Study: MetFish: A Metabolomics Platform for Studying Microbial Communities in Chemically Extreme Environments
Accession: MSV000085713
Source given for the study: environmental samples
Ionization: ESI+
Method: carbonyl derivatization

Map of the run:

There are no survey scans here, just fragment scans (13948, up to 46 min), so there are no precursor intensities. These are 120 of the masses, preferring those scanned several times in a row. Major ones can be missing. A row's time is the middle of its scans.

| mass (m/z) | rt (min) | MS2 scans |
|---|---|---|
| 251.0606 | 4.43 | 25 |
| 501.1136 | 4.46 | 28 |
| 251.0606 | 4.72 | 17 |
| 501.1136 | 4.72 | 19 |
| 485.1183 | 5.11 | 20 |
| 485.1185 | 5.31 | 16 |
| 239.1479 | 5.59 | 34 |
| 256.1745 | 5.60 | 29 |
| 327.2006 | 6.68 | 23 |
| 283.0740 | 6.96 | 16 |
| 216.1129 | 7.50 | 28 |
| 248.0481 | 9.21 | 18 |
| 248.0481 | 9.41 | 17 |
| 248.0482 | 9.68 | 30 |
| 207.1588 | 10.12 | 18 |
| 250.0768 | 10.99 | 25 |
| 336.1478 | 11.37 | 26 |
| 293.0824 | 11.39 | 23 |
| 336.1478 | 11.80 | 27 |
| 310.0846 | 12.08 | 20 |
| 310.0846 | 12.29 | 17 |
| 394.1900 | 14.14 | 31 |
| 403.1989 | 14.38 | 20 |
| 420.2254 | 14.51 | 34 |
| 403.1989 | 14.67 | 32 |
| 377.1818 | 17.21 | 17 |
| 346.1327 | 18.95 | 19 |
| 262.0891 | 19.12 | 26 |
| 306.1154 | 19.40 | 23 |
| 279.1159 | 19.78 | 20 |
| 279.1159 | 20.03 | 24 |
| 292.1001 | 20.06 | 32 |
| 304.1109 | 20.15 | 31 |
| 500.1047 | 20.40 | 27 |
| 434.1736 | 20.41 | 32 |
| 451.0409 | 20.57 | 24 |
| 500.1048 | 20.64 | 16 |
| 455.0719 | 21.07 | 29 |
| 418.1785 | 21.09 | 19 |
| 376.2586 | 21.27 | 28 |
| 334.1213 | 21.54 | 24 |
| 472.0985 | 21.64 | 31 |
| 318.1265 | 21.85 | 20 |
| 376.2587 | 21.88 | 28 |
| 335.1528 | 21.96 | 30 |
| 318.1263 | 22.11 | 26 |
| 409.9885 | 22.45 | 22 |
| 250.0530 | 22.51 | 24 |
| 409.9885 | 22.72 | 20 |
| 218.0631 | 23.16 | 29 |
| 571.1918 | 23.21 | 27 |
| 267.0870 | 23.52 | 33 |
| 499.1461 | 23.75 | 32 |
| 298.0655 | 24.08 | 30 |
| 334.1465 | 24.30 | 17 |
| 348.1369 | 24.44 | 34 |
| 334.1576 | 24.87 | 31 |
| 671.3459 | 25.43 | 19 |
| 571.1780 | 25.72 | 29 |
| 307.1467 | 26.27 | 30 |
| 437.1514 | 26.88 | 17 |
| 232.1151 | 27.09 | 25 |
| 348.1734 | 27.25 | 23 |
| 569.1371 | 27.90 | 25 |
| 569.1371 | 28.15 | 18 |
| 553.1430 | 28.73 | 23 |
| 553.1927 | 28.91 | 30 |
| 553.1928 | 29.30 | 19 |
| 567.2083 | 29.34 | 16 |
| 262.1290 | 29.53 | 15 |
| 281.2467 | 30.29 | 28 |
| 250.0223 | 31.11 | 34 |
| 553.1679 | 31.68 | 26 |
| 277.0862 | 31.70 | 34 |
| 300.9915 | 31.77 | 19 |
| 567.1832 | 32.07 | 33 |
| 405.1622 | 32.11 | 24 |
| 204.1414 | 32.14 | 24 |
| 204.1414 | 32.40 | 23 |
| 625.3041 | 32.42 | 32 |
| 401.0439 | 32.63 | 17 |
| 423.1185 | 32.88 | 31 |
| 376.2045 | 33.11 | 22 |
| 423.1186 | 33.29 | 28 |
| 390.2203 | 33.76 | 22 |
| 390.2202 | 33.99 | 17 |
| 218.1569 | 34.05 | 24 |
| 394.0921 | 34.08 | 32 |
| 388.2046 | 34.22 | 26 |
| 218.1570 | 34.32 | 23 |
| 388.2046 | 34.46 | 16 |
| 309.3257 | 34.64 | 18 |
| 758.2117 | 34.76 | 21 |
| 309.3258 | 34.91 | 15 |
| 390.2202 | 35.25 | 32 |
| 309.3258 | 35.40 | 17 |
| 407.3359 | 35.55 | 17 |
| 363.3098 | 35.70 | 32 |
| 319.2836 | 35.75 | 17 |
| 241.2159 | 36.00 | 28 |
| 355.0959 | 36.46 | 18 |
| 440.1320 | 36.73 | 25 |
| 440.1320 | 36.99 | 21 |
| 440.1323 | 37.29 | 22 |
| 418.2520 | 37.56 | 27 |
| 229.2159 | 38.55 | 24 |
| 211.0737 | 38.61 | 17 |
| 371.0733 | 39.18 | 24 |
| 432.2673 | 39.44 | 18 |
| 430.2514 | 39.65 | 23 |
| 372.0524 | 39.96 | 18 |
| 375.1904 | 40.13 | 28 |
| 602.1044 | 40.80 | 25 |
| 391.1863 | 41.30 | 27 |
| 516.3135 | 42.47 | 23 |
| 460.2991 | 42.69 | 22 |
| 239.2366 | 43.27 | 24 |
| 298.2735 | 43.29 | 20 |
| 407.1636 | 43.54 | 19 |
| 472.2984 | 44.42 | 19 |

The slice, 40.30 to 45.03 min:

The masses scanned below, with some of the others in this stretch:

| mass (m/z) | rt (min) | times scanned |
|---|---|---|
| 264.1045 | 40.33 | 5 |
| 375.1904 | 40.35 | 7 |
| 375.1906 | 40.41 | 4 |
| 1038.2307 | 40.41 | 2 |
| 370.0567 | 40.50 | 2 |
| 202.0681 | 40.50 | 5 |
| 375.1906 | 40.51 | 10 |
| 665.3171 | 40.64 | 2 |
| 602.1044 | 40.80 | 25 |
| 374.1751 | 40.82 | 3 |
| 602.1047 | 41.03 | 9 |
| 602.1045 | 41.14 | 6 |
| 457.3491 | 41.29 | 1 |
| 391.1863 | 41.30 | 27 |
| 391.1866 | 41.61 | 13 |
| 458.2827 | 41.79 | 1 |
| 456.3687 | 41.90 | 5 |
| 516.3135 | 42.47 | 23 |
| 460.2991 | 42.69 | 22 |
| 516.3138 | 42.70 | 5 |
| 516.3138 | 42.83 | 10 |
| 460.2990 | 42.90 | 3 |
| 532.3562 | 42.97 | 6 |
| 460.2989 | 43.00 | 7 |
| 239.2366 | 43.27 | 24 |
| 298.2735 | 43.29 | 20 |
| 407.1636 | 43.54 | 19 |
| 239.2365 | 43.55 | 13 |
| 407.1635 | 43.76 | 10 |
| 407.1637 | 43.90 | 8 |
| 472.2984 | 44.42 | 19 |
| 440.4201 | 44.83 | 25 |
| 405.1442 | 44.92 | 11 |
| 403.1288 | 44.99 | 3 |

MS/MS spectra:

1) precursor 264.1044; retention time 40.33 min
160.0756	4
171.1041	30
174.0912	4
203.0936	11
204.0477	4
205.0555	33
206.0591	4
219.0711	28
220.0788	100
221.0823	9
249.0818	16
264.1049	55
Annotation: Likely formula C14H17NO2S ([M+H]+, ion C14H18NO2S+). (p = 0.96). Likely class: Naphthalenes.
Assigned peaks: 160.0756 C10H10NO+; 220.0788 C12H14NOS+; 264.1049 C14H18NO2S+ precursor

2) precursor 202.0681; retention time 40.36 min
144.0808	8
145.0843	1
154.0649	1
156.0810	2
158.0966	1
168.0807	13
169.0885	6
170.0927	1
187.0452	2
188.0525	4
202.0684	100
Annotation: Composition C12H12NS+; not identified further. (p = 1.00).
Assigned peaks: 144.0808 C10H10N+; 154.0649 C11H8N+; 156.0810 C11H10N+; 158.0966 C11H12N+; 168.0807 C12H10N+; 188.0525 C11H10NS+; 202.0684 C12H12NS+ precursor

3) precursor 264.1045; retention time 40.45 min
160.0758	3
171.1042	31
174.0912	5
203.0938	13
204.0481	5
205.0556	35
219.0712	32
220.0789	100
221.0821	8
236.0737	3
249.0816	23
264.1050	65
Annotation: Likely formula C14H17NO2S ([M+H]+, ion C14H18NO2S+). (p = 0.96). Likely class: Naphthalenes.
Assigned peaks: 204.0481 C11H10NOS+; 220.0789 C12H14NOS+; 264.1050 C14H18NO2S+ precursor

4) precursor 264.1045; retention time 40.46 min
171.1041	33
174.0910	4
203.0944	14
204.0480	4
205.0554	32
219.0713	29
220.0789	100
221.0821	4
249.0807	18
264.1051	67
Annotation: Likely formula C14H17NO2S ([M+H]+, ion C14H18NO2S+). (p = 0.95). Likely class: Naphthalenes.
Assigned peaks: 220.0789 C12H14NOS+; 264.1051 C14H18NO2S+ precursor

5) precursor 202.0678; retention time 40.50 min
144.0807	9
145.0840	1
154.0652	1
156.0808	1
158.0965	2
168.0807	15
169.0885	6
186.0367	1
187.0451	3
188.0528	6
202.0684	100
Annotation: Composition C12H12NS+; not identified further. (p = 1.00).
Assigned peaks: 144.0807 C10H10N+; 154.0652 C11H8N+; 156.0808 C11H10N+; 158.0965 C11H12N+; 168.0807 C12H10N+; 186.0367 C11H8NS+; 188.0528 C11H10NS+; 202.0684 C12H12NS+ precursor

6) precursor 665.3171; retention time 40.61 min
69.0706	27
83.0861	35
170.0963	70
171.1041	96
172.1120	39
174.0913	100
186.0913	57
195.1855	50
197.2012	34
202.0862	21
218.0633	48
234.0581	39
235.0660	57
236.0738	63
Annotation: Low-mass fragments fit 83.0861 C6H11+, 69.0706 C5H9+.

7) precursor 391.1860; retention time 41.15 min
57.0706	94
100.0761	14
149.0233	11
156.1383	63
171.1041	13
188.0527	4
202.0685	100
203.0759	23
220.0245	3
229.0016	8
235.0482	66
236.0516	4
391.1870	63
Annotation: Reads as metal adduct ion. (p = 0.58)

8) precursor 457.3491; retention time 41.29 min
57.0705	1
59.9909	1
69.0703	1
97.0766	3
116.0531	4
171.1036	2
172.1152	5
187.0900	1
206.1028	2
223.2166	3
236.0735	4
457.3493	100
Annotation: Low-mass fragments fit 69.0703 C5H9+, 57.0705 C4H9+.

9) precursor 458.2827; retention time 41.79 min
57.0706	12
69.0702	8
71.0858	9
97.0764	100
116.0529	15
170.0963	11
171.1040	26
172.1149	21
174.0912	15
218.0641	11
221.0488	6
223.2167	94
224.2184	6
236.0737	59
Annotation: Low-mass fragments fit 71.0858 C5H11+, 69.0702 C5H9+, 57.0706 C4H9+.

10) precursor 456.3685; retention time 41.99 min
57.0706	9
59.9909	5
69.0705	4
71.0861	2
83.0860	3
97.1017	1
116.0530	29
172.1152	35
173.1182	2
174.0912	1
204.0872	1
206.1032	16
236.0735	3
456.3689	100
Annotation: Tentative composition C27H54NS2+. (p = 0.66).
Assigned peaks: 57.0706 C4H9+; 59.9909 CH2NS+; 69.0705 C5H9+; 71.0861 C5H11+; 83.0860 C6H11+; 116.0530 C5H10NS+; 172.1152 C9H18NS+; 204.0872 C9H18NS2+; 206.1032 C9H20NS2+; 456.3689 C27H54NS2+ precursor
Possible structures for C27H53NS2 [M+H]+ (probability): CCCCCCCCC=CCCCCCCCCSC(=S)N(CCCC)CCCC (in silico): 15%; none of these: 85%

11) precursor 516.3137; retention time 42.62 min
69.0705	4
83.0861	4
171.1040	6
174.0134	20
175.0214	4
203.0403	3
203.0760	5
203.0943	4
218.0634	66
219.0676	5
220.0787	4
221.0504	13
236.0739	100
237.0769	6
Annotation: Tentative formulas, best first: C30H46NO4S+, score 0.24.

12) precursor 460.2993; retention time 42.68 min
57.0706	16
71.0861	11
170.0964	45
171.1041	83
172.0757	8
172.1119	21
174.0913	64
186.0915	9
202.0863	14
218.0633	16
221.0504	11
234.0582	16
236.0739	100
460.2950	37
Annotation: Tentative composition C26H42N3O2S+. (p = 0.54).
Assigned peaks: 57.0706 C4H9+; 71.0861 C5H11+; 170.0964 C12H12N+; 172.0757 C11H10NO+; 172.1119 C12H14N+; 186.0915 C12H12NO+; 202.0863 C12H12NO2+; 218.0633 C12H12NOS+
Possible structures for C26H41N3O2S [M+H]+ (probability): CCCCCCCCCCCCCC=NNS(=O)(=O)c1cccc2c(N(C)C)cccc12: 24%; none of these: 76%

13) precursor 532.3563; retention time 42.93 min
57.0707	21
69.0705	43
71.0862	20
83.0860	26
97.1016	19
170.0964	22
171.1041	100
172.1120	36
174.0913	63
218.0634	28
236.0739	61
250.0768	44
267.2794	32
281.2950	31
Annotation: Tentative composition C30H50N3O3S+. (p = 0.65).
Assigned peaks: 57.0707 C4H9+; 69.0705 C5H9+; 71.0862 C5H11+; 83.0860 C6H11+; 97.1016 C7H13+; 170.0964 C12H12N+; 172.1120 C12H14N+; 218.0634 C12H12NOS+; 267.2794 C17H35N2+; 281.2950 C18H37N2+

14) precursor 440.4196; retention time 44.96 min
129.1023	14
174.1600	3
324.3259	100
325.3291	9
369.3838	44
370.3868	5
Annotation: Tentative formulas, best first: C26H54N3O2+, score 0.58. The first would be C26H53N3O2 as [M+H]+. Assuming C26H54N3O2+: assigned ions: 369.3838 C23H49N2O+, 324.3259 C21H42NO+, 129.1023 C6H13N2O+.

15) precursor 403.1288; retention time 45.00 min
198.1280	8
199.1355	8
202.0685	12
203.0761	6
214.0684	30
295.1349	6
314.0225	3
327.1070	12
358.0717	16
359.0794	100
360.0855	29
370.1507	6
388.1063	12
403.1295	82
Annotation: Tentative composition C24H23N2S2+. (p = 0.59).
Assigned peaks: 198.1280 C14H16N+; 202.0685 C12H12NS+; 214.0684 C13H12NS+; 358.0717 C22H16NS2+; 403.1295 C24H23N2S2+ precursor

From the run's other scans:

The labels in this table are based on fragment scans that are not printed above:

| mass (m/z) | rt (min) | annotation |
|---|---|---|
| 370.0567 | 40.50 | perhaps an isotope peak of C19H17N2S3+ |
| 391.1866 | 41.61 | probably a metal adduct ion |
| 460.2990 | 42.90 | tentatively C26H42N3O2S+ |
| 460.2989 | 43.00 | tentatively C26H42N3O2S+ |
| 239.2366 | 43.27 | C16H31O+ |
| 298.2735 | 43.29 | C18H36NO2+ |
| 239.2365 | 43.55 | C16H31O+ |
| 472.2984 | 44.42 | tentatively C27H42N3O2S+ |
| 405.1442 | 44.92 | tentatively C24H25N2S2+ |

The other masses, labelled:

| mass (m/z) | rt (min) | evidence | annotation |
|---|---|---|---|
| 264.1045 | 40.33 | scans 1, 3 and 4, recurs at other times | probably C14H17NO2S [M+H]+ (perhaps background, or a peak's tail) |
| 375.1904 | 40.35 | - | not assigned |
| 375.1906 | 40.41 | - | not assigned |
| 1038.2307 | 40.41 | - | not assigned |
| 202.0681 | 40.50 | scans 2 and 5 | C12H12NS+ |
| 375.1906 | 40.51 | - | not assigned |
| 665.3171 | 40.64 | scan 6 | not assigned |
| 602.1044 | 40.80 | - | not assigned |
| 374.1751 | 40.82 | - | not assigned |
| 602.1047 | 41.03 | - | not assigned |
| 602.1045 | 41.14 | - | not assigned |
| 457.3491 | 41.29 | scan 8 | not assigned |
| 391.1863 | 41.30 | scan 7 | probably a metal adduct ion |
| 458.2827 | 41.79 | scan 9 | not assigned |
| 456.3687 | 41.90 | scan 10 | tentatively C27H54NS2+ |
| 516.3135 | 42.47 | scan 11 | not assigned |
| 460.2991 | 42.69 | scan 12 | tentatively C26H42N3O2S+ |
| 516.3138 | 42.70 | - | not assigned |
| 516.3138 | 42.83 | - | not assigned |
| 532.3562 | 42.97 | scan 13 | tentatively C30H50N3O3S+ |
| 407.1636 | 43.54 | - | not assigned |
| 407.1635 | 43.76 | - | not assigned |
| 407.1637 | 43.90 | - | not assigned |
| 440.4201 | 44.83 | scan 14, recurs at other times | not assigned (perhaps background, or a peak's tail) |
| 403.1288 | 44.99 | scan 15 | tentatively C24H23N2S2+ |